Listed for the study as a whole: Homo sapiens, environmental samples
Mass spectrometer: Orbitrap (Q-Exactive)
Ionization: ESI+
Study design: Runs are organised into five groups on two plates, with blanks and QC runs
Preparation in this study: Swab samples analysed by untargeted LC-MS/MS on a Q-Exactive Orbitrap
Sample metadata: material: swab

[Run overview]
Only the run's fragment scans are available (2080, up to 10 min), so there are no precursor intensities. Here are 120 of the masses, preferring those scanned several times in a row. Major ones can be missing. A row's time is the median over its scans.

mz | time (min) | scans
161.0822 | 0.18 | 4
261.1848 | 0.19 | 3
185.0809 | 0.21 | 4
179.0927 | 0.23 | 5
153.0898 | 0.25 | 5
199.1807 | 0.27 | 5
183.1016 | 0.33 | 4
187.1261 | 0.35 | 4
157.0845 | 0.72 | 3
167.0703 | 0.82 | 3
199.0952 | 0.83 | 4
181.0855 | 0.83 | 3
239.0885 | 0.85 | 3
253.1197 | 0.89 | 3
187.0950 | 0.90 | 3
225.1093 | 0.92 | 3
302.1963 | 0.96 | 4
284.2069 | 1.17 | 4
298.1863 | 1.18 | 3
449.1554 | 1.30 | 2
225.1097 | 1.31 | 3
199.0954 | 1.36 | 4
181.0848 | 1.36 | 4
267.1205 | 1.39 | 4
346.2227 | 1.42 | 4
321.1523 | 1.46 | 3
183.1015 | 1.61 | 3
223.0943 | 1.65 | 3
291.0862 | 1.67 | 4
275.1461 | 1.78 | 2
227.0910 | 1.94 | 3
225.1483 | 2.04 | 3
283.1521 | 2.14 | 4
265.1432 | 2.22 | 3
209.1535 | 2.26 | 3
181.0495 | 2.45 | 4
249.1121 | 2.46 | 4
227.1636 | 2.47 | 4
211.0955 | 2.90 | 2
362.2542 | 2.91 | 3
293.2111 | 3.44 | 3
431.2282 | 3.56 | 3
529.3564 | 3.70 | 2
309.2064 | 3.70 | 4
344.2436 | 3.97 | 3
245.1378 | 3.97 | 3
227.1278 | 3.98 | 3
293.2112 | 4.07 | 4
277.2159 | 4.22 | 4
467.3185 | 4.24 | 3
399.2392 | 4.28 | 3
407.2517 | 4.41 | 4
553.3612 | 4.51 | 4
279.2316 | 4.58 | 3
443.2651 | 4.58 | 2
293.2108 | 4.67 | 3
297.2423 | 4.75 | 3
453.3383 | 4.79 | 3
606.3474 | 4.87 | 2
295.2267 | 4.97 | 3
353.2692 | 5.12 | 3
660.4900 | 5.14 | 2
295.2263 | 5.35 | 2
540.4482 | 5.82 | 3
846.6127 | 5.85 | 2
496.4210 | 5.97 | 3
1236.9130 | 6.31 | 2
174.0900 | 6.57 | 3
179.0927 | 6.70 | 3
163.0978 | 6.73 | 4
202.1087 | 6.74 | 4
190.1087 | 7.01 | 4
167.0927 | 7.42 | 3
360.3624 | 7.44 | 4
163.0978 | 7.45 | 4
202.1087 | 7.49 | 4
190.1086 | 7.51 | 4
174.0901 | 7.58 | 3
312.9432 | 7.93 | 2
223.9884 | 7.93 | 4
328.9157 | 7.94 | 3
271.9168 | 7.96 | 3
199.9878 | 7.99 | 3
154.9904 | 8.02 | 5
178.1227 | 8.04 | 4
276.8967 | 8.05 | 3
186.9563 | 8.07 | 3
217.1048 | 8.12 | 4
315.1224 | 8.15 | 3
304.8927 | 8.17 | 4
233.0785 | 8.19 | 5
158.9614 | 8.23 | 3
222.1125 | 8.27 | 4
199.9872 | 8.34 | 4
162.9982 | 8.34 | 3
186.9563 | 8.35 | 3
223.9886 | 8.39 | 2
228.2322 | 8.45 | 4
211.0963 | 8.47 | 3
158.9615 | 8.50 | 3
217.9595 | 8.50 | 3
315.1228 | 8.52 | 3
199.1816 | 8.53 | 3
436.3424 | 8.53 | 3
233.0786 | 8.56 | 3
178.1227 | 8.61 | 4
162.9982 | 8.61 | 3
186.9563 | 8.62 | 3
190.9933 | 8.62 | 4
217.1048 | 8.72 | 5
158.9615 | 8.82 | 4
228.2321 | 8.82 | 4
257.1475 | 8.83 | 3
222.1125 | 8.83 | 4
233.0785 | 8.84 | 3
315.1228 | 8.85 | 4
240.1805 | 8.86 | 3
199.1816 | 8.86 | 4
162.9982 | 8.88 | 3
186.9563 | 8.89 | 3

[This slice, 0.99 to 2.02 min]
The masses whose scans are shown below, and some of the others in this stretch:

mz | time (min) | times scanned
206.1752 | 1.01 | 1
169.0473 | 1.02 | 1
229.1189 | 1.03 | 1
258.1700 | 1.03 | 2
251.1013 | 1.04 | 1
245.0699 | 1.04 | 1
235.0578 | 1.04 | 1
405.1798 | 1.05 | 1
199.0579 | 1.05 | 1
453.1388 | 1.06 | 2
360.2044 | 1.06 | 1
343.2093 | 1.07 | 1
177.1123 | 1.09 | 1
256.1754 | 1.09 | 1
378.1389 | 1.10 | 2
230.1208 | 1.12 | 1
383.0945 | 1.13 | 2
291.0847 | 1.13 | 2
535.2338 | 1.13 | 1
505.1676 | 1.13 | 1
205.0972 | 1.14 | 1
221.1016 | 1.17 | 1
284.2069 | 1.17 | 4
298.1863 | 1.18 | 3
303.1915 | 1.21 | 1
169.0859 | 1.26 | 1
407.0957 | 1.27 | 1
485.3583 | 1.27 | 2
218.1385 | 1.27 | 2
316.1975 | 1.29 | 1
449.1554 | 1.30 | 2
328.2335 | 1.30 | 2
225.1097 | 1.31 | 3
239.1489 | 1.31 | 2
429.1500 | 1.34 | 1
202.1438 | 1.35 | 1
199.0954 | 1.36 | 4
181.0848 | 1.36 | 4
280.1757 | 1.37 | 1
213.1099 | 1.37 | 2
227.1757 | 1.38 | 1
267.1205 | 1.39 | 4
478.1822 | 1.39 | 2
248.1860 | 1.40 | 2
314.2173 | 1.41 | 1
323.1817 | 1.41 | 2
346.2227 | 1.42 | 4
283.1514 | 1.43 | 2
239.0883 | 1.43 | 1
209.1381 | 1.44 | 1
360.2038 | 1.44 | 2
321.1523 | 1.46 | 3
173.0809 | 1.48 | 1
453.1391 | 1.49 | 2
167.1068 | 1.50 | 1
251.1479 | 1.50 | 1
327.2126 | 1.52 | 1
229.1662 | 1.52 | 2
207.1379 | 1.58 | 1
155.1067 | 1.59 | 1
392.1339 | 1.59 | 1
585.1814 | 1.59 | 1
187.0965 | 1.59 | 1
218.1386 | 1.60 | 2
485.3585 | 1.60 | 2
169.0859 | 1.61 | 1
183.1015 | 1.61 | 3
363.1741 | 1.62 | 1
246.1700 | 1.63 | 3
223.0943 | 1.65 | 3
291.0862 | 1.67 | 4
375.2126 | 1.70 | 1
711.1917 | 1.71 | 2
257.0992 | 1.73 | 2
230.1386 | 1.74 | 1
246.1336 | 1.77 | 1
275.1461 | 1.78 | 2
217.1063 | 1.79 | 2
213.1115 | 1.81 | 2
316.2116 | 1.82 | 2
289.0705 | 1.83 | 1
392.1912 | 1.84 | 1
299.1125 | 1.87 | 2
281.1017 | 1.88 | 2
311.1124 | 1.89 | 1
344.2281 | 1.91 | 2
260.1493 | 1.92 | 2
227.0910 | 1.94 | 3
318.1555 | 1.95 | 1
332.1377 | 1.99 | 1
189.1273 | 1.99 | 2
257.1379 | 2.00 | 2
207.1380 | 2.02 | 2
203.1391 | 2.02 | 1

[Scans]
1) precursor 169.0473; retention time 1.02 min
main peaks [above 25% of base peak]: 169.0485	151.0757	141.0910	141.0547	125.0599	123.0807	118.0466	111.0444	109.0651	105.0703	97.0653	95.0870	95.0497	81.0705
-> Tentative composition C6H10NaO4+. This scan alone may not settle the call.

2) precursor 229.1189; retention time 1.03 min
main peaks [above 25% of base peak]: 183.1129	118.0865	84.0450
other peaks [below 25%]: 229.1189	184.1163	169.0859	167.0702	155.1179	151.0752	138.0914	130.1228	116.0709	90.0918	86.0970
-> Tentative composition C10H17N2O4+. This scan alone may not settle the call. (p = 0.67).
Peaks:
- m/z 84.0450 C4H6NO+
- m/z 86.0970 C5H12N+
- m/z 90.0918 C4H12NO+
- m/z 116.0709 C5H10NO2+
- m/z 118.0865 C5H12NO2+
- m/z 130.1228 C7H16NO+ (loss of C3HNO3)
- m/z 138.0914 C8H12NO+ (loss of C2H5NO3)
- m/z 151.0752 C9H11O2+ (loss of CH6N2O2)
- m/z 155.1179 C8H15N2O+ (loss of C2H2O3)
- m/z 167.0702 C9H11O3+ (loss of CH6N2O)
- m/z 169.0859 C9H13O3+ (loss of CH4N2O)
- m/z 183.1129 C9H15N2O2+ (loss of CH2O2)
- m/z 229.1189 C10H17N2O4+ precursor

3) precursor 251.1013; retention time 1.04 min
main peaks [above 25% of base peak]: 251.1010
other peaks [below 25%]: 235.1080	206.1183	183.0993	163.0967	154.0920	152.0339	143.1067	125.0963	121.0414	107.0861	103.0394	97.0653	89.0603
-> Tentative composition C10H16N2NaO4+. This scan alone may not settle the call. (p = 0.68).
Peaks:
- m/z 89.0603 C4H9O2+
- m/z 97.0653 C6H9O+
- m/z 103.0394 C4H7O3+
- m/z 107.0861 C8H11+
- m/z 125.0963 C8H13O+
- m/z 143.1067 C8H15O2+
- m/z 152.0339 C7H6NO3+
- m/z 163.0967 C7H15O4+ (loss of C3HN2Na)
- m/z 183.0993 C8H16NaO3+ (loss of C2N2O)
- m/z 251.1010 C10H16N2NaO4+ precursor
Structure candidates for C10H16N2O4 [M+Na]+, most likely first:
- 3-(3,6-dioxo-5-propan-2-ylpiperazin-2-yl)propanoic acid, CC(C)C1NC(=O)C(CCC(=O)O)NC1=O (0.23)
- other (0.77)

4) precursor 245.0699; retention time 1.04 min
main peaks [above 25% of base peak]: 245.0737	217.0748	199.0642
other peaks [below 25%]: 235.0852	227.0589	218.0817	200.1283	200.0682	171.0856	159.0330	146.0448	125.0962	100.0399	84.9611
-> Reads as metal adduct ion. (p = 0.85)

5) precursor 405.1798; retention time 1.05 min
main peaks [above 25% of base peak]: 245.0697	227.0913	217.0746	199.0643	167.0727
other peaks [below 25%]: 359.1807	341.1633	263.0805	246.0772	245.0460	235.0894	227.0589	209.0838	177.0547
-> Ranked ion formulas (unconfirmed): C16H29N4O6S+, score 0.10.

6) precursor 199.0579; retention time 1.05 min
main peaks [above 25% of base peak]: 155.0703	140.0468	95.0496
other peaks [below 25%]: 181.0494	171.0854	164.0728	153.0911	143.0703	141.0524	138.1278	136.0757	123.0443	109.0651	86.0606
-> Fragments with one fitting formula: 143.0703 C7H11O3+. Ranked ion formulas (unconfirmed): C7H12NaO5+, score 0.16.

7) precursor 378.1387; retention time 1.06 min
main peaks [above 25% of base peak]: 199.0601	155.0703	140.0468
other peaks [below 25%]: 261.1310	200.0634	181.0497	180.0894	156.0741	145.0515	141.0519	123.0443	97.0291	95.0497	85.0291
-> Glucosyringic acid, COc1cc(C(=O)O)cc(OC)c1OC1OC(CO)C(O)C(O)C1O or a close isomer (C15H20O10, [M+NH4]+). (p = 0.94).
Peaks:
- m/z 85.0291 C4H5O2+
- m/z 95.0497 C6H7O+
- m/z 97.0291 C5H5O2+
- m/z 123.0443 C7H7O2+
- m/z 140.0468 C7H8O3+•
- m/z 155.0703 C8H11O3+
- m/z 181.0497 C9H9O4+
- m/z 199.0601 C9H11O5+
Structure candidates for C15H20O10 [M+NH4]+, most likely first:
- Glucosyringic acid, COc1cc(C(=O)O)cc(OC)c1OC1OC(CO)C(O)C(O)C1O (0.40)
- Benzoic acid + 1O, 2MeO, O-Hex, COc1cc(C(=O)OC2OC(CO)C(O)C(O)C2O)cc(OC)c1O (0.12)
- other (0.48)

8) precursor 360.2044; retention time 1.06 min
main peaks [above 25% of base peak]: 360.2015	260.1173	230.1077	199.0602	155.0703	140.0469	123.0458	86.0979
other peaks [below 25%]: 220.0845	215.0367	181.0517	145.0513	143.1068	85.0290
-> Fragments with one fitting formula: 155.0703 C8H11O3+, 145.0513 C7H5N4+, 143.1068 C8H15O2+, 85.0290 C4H5O2+.

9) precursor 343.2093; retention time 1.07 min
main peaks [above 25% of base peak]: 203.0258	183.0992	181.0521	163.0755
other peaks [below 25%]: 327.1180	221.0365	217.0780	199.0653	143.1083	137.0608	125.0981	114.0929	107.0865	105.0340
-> Tentative composition C16H32NaO6+. The call may need more than this one scan. (p = 0.59).
Peaks:
- m/z 105.0340 C7H5O+
- m/z 107.0865 C8H11+
- m/z 137.0608 C8H9O2+
- m/z 163.0755 C10H11O2+
- m/z 183.0992 C8H16NaO3+

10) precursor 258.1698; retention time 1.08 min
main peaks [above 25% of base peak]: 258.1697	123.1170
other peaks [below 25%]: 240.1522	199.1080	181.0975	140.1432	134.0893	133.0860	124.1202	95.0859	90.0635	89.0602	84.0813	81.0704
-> C13H24NO4+; most likely C13H23NO4 as [M+H]+. No structure assigned. (p = 0.91).
Peaks:
- m/z 81.0704 C6H9+
- m/z 84.0813 C5H10N+
- m/z 89.0602 C4H9O2+
- m/z 95.0859 C7H11+
- m/z 123.1170 C9H15+
- m/z 140.1432 C9H18N+
- m/z 258.1697 C13H24NO4+ precursor
Structure candidates for C13H23NO4 [M+H]+, most likely first:
- 4-oxo-4-(2,2,6,6-tetramethylpiperidin-4-yl)oxybutanoic acid, CC1(C)CC(OC(=O)CCC(=O)O)CC(C)(C)N1 (0.18)
- other (0.82)

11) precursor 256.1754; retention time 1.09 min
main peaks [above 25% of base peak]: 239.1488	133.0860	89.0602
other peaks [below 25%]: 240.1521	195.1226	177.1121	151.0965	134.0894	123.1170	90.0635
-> C10H22O6, seen as [M+NH4]+; assigned to pentaethylene glycol, OCCOCCOCCOCCOCCO. (p = 0.90). Likely class: Organooxygen compounds.
Peaks:
- m/z 89.0602 C4H9O2+
- m/z 123.1170 C9H15+
- m/z 151.0965 C6H15O4+
- m/z 177.1121 C8H17O4+
- m/z 195.1226 C8H19O5+ (loss of C2H7NO)
- m/z 239.1488 C10H23O6+ (loss of NH3)
Structure candidates for C10H22O6 [M+NH4]+, most likely first:
- pentaethylene glycol, OCCOCCOCCOCCOCCO (0.90)
- other (0.10)

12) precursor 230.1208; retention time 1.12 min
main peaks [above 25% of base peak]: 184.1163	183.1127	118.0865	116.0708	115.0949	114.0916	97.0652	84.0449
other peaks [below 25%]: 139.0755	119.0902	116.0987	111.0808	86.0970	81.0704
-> Tentatively Pyroglutamylvaline, CC(C)C(NC(=O)C1CCC(=O)N1)C(=O)O or a related isomer (C10H16N2O4, [M+H]+). The selected precursor is its M+1 isotope peak. (p = 0.63)

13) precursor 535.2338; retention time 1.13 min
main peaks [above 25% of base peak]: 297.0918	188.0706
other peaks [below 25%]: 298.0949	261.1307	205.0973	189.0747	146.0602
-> No annotation.

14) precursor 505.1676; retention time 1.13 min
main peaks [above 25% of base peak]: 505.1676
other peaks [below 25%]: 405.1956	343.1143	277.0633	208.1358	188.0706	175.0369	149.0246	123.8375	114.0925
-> Tentative composition C23H30NaO11+. This ion alone may not settle the call.

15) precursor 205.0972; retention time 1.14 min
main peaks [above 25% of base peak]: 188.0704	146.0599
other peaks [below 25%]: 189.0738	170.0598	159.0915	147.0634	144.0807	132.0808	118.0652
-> [M+H]+, C11H12N2O2, NC(Cc1c[nH]c2ccccc12)C(=O)O, Tryptophan [level 2] Could also be O=C(O)CNCc1c[nH]c2ccccc12. Class: Organoheterocyclic compounds / Indoles and derivatives.
Peaks:
- m/z 118.0652 C8H8N+ (loss of C3H5NO2)
- m/z 132.0808 C9H10N+ (loss of C2H3NO2)
- m/z 144.0807 C10H10N+ (loss of CH3NO2)
- m/z 146.0599 C9H8NO+ (loss of C2H5NO)
- m/z 159.0915 C10H11N2+ (loss of CH2O2)
- m/z 170.0598 C11H8NO+ (loss of H2O + NH3)
- m/z 188.0704 C11H10NO2+ (loss of NH3)

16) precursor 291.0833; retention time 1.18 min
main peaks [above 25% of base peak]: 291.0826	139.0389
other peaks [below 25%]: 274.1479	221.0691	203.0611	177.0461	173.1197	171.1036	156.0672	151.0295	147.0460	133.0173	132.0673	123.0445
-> Fragments with one fitting formula: 139.0389 C7H7O3+, 123.0445 C7H7O2+.

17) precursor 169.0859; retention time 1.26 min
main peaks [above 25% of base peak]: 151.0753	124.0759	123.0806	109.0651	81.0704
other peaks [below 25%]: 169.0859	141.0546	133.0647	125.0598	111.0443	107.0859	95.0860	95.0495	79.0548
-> The ion is C9H13O3+. (p = 1.00).
Peaks:
- m/z 79.0548 C6H7+ (loss of C3H6O3)
- m/z 81.0704 C6H9+ (loss of C3H4O3)
- m/z 95.0495 C6H7O+ (loss of C3H6O2)
- m/z 95.0860 C7H11+ (loss of C2H2O3)
- m/z 107.0859 C8H11+ (loss of CH2O3)
- m/z 109.0651 C7H9O+ (loss of C2H4O2)
- m/z 111.0443 C6H7O2+ (loss of C3H6O)
- m/z 123.0806 C8H11O+ (loss of CH2O2)
- m/z 125.0598 C7H9O2+ (loss of C2H4O)
- m/z 133.0647 C9H9O+ (loss of 2 H2O)
- m/z 141.0546 C7H9O3+ (loss of C2H4)
- m/z 151.0753 C9H11O2+ (loss of H2O)
- m/z 169.0859 C9H13O3+ precursor

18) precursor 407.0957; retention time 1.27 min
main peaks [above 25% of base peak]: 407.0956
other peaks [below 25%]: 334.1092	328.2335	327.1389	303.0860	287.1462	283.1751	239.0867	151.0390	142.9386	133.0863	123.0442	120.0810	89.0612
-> Neutral losses: SO3 to 327.1389. Fragments with one fitting formula: 123.0442 C7H7O2+, 120.0810 C8H10N+. Possible markers: 120.0810 (phenylalanine immonium).

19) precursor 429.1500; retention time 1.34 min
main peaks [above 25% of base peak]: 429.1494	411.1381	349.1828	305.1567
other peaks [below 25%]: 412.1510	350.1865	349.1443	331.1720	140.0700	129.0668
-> C14H31NaO11P+; most likely C14H31O11P as [M+Na]+. No structure assigned. (p = 0.88).
Peaks:
- m/z 305.1567 C12H26NaO7+
- m/z 331.1720 C14H28NaO7+ (loss of H3PO4)
- m/z 349.1828 C14H30NaO8+ (loss of HPO3)
- m/z 411.1381 C14H29NaO10P+ (loss of H2O)
- m/z 429.1494 C14H31NaO11P+ precursor
Structure candidates for C14H31O11P [M+Na]+, most likely first:
- O=P(O)(O)OCCOCCOCCOCCOCCOCCOCCO (in silico) (0.23)
- other (0.77)

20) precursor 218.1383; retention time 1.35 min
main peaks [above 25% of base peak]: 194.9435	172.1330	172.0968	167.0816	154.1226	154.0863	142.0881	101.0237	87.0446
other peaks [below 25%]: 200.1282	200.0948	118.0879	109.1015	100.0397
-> The ion is C10H20NO4+. (p = 1.00). Likely class: Carboxylic acids and derivatives.
Peaks:
- m/z 87.0446 C4H7O2+
- m/z 100.0397 C4H6NO2+
- m/z 101.0237 C4H5O3+
- m/z 109.1015 C8H13+
- m/z 154.0863 C8H12NO2+
- m/z 154.1226 C9H16NO+ (loss of CH2O2 + H2O)
- m/z 172.0968 C8H14NO3+ (loss of C2H6O)
- m/z 172.1330 C9H18NO2+ (loss of CH2O2)
- m/z 200.1282 C10H18NO3+ (loss of H2O)

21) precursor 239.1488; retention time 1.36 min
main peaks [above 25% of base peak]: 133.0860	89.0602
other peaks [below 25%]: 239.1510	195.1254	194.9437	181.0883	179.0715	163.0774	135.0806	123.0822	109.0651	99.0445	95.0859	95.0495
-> The ion is C10H23O6+. (p = 1.00). Likely class: Organooxygen compounds. May be an in-source fragment.
Peaks:
- m/z 89.0602 C4H9O2+
- m/z 95.0495 C6H7O+
- m/z 95.0859 C7H11+
- m/z 99.0445 C5H7O2+
- m/z 109.0651 C7H9O+
- m/z 135.0806 C9H11O+
- m/z 239.1510 C10H23O6+ precursor

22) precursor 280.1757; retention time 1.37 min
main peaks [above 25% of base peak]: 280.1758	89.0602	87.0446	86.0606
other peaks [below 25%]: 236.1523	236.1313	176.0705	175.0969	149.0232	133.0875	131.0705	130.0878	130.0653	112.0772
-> C12H26NO6+; most likely C12H25NO6 as [M+H]+. No structure assigned. (p = 0.91).
Peaks:
- m/z 86.0606 C4H8NO+
- m/z 87.0446 C4H7O2+
- m/z 89.0602 C4H9O2+
- m/z 130.0653 C9H8N+
- m/z 131.0705 C6H11O3+
- m/z 175.0969 C8H15O4+
- m/z 280.1758 C12H26NO6+ precursor
Structure candidates for C12H25NO6 [M+H]+, most likely first:
- NCCCC(=O)OCCOCCOCCOCCO (0.36)
- CC(=O)NCCOCCOCCOCCOCCO (in silico) (0.08)
- 4-[2-[2-[2-(2-hydroxyethoxy)ethoxy]ethoxy]ethoxy]butanamide, NC(=O)CCCOCCOCCOCCOCCO (0.05)
- other (0.51)

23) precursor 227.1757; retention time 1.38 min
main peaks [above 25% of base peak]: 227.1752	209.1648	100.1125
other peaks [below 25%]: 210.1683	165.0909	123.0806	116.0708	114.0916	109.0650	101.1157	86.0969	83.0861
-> The ion is C12H23N2O2+. (p = 0.99).
Peaks:
- m/z 83.0861 C6H11+
- m/z 86.0969 C5H12N+
- m/z 100.1125 C6H14N+
- m/z 109.0650 C7H9O+
- m/z 114.0916 C6H12NO+
- m/z 116.0708 C5H10NO2+
- m/z 123.0806 C8H11O+
- m/z 209.1648 C12H21N2O+ (loss of H2O)
- m/z 227.1752 C12H23N2O2+ precursor

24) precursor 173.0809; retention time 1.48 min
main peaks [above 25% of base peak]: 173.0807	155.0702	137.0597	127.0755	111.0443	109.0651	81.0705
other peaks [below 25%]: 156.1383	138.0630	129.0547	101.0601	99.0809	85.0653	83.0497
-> The ion is C8H13O4+. (p = 0.97).
Peaks:
- m/z 81.0705 C6H9+ (loss of C2H4O4)
- m/z 83.0497 C5H7O+ (loss of C3H6O3)
- m/z 85.0653 C5H9O+ (loss of C3H4O3)
- m/z 99.0809 C6H11O+ (loss of C2H2O3)
- m/z 101.0601 C5H9O2+ (loss of C3H4O2)
- m/z 109.0651 C7H9O+ (loss of CH2O2 + H2O)
- m/z 111.0443 C6H7O2+ (loss of C2H6O2)
- m/z 127.0755 C7H11O2+ (loss of CH2O2)
- m/z 129.0547 C6H9O3+ (loss of C2H4O)
- m/z 137.0597 C8H9O2+ (loss of 2 H2O)
- m/z 155.0702 C8H11O3+ (loss of H2O)
- m/z 173.0807 C8H13O4+ precursor

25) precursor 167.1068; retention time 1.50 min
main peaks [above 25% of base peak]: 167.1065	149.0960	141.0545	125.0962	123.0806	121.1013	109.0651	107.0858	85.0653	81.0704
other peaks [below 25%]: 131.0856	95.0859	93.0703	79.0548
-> The ion is C10H15O2+. (p = 1.00).
Peaks:
- m/z 79.0548 C6H7+ (loss of C4H8O2)
- m/z 81.0704 C6H9+ (loss of C4H6O2)
- m/z 85.0653 C5H9O+ (loss of C5H6O)
- m/z 93.0703 C7H9+ (loss of C3H6O2)
- m/z 95.0859 C7H11+ (loss of C3H4O2)
- m/z 107.0858 C8H11+ (loss of C2H4O2)
- m/z 109.0651 C7H9O+ (loss of C3H6O)
- m/z 121.1013 C9H13+ (loss of CH2O2)
- m/z 123.0806 C8H11O+ (loss of C2H4O)
- m/z 125.0962 C8H13O+ (loss of C2H2O)
- m/z 131.0856 C10H11+ (loss of 2 H2O)
- m/z 149.0960 C10H13O+ (loss of H2O)
- m/z 167.1065 C10H15O2+ precursor

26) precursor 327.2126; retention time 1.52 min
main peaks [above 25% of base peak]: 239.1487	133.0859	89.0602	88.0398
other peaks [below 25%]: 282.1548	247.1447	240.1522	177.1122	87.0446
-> C13H31N2O7+; most likely C13H27NO7 as [M+NH4]+. No structure assigned. (p = 0.80).
Peaks:
- m/z 87.0446 C4H7O2+
- m/z 88.0398 C3H6NO2+
- m/z 89.0602 C4H9O2+
- m/z 177.1122 C8H17O4+
- m/z 239.1487 C10H23O6+ (loss of C3H8N2O)
- m/z 282.1548 C11H24NO7+ (loss of C2H7N)

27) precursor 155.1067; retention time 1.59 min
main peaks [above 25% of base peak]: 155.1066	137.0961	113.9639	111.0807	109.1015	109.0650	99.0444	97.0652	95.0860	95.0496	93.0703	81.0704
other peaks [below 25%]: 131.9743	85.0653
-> The ion is C9H15O2+. (p = 1.00).
Peaks:
- m/z 81.0704 C6H9+ (loss of C3H6O2)
- m/z 85.0653 C5H9O+ (loss of C4H6O)
- m/z 93.0703 C7H9+ (loss of C2H6O2)
- m/z 95.0496 C6H7O+ (loss of C3H8O)
- m/z 95.0860 C7H11+ (loss of C2H4O2)
- m/z 97.0652 C6H9O+ (loss of C3H6O)
- m/z 99.0444 C5H7O2+ (loss of C4H8)
- m/z 109.0650 C7H9O+ (loss of C2H6O)
- m/z 109.1015 C8H13+ (loss of CH2O2)
- m/z 111.0807 C7H11O+ (loss of C2H4O)
- m/z 137.0961 C9H13O+ (loss of H2O)
- m/z 155.1066 C9H15O2+ precursor

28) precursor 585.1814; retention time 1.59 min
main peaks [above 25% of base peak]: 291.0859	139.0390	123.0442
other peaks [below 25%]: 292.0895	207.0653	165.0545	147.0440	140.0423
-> The ion is C26H33O15+. (p = 1.00). Likely class: Flavonoids.
Peaks:
- m/z 123.0442 C7H7O2+
- m/z 139.0390 C7H7O3+
- m/z 147.0440 C9H7O2+
- m/z 165.0545 C9H9O3+
- m/z 207.0653 C11H11O4+
- m/z 291.0859 C15H15O6+

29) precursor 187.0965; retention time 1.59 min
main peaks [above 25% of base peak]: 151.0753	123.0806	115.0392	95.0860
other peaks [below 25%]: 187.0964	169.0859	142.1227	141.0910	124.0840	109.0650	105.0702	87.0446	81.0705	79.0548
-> The ion is C9H15O4+. (p = 1.00).
Peaks:
- m/z 79.0548 C6H7+
- m/z 81.0705 C6H9+
- m/z 87.0446 C4H7O2+
- m/z 95.0860 C7H11+ (loss of C2H4O4)
- m/z 105.0702 C8H9+
- m/z 109.0650 C7H9O+ (loss of C2H6O3)
- m/z 115.0392 C5H7O3+ (loss of C4H8O)
- m/z 123.0806 C8H11O+ (loss of CH2O2 + H2O)
- m/z 141.0910 C8H13O2+ (loss of CH2O2)
- m/z 151.0753 C9H11O2+ (loss of 2 H2O)
- m/z 169.0859 C9H13O3+ (loss of H2O)
- m/z 187.0964 C9H15O4+ precursor

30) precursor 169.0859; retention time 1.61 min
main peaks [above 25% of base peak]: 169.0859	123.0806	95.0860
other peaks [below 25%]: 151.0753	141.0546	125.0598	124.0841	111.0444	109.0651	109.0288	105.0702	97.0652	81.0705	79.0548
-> Level 3: related to the [M+H]+ ion of Terrein, CCCC1CC(=O)C(=O)C1=O, with +CH2 (+14.0157 Da). Likely C9H12O3, observed as [M+H]+. The scaffold is a hypothesis.
Peaks:
- m/z 79.0548 C6H7+ (loss of C3H6O3)
- m/z 81.0705 C6H9+ (loss of C3H4O3)
- m/z 95.0860 C7H11+ (loss of C2H2O3)
- m/z 97.0652 C6H9O+ (loss of C3H4O2)
- m/z 105.0702 C8H9+ (loss of CH2O2 + H2O)
- m/z 109.0288 C6H5O2+ (loss of C3H8O)
- m/z 109.0651 C7H9O+ (loss of C2H4O2)
- m/z 111.0444 C6H7O2+ (loss of C3H6O)
- m/z 123.0806 C8H11O+ (loss of CH2O2)
- m/z 125.0598 C7H9O2+ (loss of C2H4O)
- m/z 151.0753 C9H11O2+ (loss of H2O)
- m/z 169.0859 C9H13O3+ precursor

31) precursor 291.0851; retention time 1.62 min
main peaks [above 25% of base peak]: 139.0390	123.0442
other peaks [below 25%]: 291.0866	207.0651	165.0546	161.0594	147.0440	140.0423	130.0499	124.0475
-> C15H14O6, seen as [M+H]+. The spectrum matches epicatechin, Oc1cc(O)c2c(c1)OC(c1ccc(O)c(O)c1)C(O)C2 (MSI level 2). Ambiguous: 3`,4,4`,5,7-Pentahydroxyflavan (Oc1cc(O)c2c(c1)OC(c1ccc(O)c(O)c1)CC2O) fits too.
Peaks:
- m/z 123.0442 C7H7O2+
- m/z 139.0390 C7H7O3+
- m/z 147.0440 C9H7O2+
- m/z 161.0594 C10H9O2+
- m/z 165.0546 C9H9O3+
- m/z 207.0651 C11H11O4+ (loss of C4H4O2)
- m/z 291.0866 C15H15O6+ precursor

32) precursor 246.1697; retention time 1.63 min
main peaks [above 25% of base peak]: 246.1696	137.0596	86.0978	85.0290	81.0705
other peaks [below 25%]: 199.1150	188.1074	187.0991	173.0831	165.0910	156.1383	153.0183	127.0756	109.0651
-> The ion is C12H24NO4+. (p = 0.92).
Peaks:
- m/z 81.0705 C6H9+
- m/z 85.0290 C4H5O2+
- m/z 109.0651 C7H9O+
- m/z 127.0756 C7H11O2+
- m/z 156.1383 C9H18NO+ (loss of C3H6O3)
- m/z 165.0910 C10H13O2+
- m/z 246.1696 C12H24NO4+ precursor

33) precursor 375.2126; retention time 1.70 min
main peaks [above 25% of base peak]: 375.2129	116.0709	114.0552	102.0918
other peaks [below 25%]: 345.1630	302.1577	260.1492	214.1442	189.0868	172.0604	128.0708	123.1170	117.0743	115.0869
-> C17H31N2O7+; most likely C17H30N2O7 as [M+H]+. No structure assigned. (p = 0.78).
Peaks:
- m/z 102.0918 C5H12NO+
- m/z 114.0552 C5H8NO2+
- m/z 115.0869 C5H11N2O+
- m/z 116.0709 C5H10NO2+
- m/z 123.1170 C9H15+
- m/z 128.0708 C6H10NO2+
- m/z 172.0604 C7H10NO4+
- m/z 189.0868 C7H13N2O4+
- m/z 214.1442 C11H20NO3+
- m/z 260.1492 C12H22NO5+
- m/z 375.2129 C17H31N2O7+ precursor
Structure candidates for C17H30N2O7 [M+H]+, most likely first:
- trospectomycin, CCCCC1CC(=O)C2(O)OC3C(NC)C(O)C(NC)C(O)C3OC2O1 (0.23)
- other (0.77)

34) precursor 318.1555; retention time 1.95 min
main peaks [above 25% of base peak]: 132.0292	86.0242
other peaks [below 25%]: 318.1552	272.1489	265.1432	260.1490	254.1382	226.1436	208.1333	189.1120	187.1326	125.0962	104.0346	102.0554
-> Tentative composition C14H24NO7+. The call may need more than this one scan. (p = 0.74).
Peaks:
- m/z 86.0242 C3H4NO2+
- m/z 102.0554 C4H8NO2+
- m/z 104.0346 C3H6NO3+
- m/z 125.0962 C8H13O+
- m/z 132.0292 C4H6NO4+
- m/z 187.1326 C10H19O3+
- m/z 189.1120 C9H17O4+
- m/z 208.1333 C12H18NO2+
- m/z 226.1436 C12H20NO3+ (loss of C2H4O4)
- m/z 254.1382 C13H20NO4+ (loss of CH2O2 + H2O)
- m/z 260.1490 C12H22NO5+ (loss of C2H2O2)
- m/z 272.1489 C13H22NO5+ (loss of CH2O2)
- m/z 318.1552 C14H24NO7+ precursor

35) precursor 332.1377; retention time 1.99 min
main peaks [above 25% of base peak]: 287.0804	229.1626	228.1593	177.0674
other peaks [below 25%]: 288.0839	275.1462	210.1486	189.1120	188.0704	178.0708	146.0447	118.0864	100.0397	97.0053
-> Neutral losses: C2H7N to 287.0804. Fragments with one fitting formula: 118.0864 C5H12NO2+, 100.0397 C4H6NO2+.

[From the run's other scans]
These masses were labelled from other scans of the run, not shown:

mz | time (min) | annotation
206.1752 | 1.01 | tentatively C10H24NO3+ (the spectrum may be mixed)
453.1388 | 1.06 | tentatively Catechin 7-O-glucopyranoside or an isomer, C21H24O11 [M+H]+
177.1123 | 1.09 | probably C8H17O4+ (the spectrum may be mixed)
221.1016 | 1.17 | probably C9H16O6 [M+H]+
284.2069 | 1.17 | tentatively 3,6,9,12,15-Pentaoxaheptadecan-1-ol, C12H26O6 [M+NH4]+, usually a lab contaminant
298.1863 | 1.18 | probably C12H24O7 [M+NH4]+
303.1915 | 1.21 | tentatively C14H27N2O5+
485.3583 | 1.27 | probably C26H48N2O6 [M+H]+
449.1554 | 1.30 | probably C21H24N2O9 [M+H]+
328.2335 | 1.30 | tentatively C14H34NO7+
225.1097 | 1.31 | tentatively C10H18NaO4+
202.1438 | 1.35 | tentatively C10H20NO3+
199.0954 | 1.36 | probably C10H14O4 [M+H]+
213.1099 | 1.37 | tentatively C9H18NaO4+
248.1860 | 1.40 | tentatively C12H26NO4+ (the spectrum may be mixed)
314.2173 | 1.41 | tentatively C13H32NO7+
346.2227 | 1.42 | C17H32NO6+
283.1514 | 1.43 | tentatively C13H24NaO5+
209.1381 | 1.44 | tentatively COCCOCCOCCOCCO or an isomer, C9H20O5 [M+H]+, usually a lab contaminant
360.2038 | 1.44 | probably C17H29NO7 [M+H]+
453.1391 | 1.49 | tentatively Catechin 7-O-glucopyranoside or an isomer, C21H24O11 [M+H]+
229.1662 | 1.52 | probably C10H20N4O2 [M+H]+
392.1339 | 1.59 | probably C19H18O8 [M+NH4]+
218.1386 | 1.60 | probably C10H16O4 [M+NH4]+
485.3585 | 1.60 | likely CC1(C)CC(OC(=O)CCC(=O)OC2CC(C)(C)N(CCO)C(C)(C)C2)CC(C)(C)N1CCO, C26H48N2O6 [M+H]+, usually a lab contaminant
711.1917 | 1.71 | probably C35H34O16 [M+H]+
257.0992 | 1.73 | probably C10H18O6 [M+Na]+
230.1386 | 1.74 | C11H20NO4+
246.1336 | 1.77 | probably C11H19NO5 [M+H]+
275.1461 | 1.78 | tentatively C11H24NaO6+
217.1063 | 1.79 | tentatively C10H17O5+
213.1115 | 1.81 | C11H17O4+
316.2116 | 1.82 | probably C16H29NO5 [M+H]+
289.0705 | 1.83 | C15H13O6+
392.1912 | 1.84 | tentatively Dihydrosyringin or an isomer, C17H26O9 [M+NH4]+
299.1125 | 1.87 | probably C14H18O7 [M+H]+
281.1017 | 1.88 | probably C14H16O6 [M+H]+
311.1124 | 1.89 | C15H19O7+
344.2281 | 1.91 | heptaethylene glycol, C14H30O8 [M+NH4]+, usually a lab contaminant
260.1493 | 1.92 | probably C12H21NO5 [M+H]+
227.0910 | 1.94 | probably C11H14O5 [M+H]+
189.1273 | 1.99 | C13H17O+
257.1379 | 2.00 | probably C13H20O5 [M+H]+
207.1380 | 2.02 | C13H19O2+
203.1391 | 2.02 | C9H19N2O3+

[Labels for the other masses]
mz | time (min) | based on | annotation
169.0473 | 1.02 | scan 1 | tentatively C6H10NaO4+
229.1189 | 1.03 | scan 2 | tentatively C10H17N2O4+
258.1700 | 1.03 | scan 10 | probably C13H23NO4 [M+H]+
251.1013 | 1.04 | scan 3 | tentatively C10H16N2NaO4+
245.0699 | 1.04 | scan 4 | probably a metal adduct ion
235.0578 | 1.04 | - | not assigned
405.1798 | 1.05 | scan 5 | not assigned
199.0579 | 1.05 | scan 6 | not assigned
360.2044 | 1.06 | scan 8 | not assigned
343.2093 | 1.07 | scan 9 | tentatively C16H32NaO6+
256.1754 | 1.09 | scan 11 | pentaethylene glycol, C10H22O6 [M+NH4]+, usually a lab contaminant
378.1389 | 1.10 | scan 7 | Glucosyringic acid or an isomer, C15H20O10 [M+NH4]+
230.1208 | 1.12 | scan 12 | perhaps an isotope peak of C10H17N2O4+
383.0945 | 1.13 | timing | probably [M+Na]+ of the molecule that gives 378.1389 (Glucosyringic acid or an isomer)
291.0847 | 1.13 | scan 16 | not assigned
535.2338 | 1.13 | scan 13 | not assigned
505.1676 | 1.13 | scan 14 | tentatively C23H30NaO11+
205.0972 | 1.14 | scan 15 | putatively Tryptophan or an isomer, C11H12N2O2 [M+H]+
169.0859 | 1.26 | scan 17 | C9H13O3+
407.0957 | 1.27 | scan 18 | not assigned
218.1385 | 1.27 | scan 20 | C10H20NO4+
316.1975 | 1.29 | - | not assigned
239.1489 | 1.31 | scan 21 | C10H23O6+
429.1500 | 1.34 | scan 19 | probably C14H31O11P [M+Na]+
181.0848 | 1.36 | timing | probably [M+H-H2O]+ of the molecule that gives 199.0954 (C10H14O4)
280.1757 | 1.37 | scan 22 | probably C12H25NO6 [M+H]+
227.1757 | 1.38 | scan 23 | C12H23N2O2+
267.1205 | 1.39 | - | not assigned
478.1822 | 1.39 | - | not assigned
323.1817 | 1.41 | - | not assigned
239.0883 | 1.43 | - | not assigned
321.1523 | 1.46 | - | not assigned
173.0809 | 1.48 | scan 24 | C8H13O4+
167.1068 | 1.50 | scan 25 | C10H15O2+
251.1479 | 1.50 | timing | probably [M+Na]+ of the molecule that gives 229.1662 (C10H20N4O2)
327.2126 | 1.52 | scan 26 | probably C13H27NO7 [M+NH4]+
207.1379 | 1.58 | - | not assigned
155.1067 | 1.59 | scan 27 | C9H15O2+
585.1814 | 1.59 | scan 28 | C26H33O15+
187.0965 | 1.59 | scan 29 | C9H15O4+
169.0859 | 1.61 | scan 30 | probably C9H12O3 [M+H]+
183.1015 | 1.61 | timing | probably [M+H-H2O]+ of the molecule that gives 218.1386 (C10H16O4)
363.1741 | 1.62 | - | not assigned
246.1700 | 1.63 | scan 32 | C12H24NO4+
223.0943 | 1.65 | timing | probably [M+Na]+ of the molecule that gives 218.1386 (C10H16O4)
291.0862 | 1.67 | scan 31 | putatively epicatechin or an isomer, C15H14O6 [M+H]+
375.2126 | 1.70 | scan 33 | probably C17H30N2O7 [M+H]+
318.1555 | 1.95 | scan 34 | tentatively C14H24NO7+
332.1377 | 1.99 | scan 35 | not assigned

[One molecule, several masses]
- At 1.10 min, 2 masses probably come from one molecule, Glucosyringic acid or an isomer (C15H20O10): 378.1389 [M+NH4]+ and 383.0945 [M+Na]+.
- At 1.36 min, 2 masses probably come from one molecule, C10H14O4: 199.0954 [M+H]+ and 181.0848 [M+H-H2O]+.
- At 1.52 min, 2 masses probably come from one molecule, C10H20N4O2: 229.1662 [M+H]+ and 251.1479 [M+Na]+.
- At 1.60 min, 3 masses probably come from one molecule, C10H16O4: 218.1386 [M+NH4]+, 223.0943 [M+Na]+ and 183.1015 [M+H-H2O]+.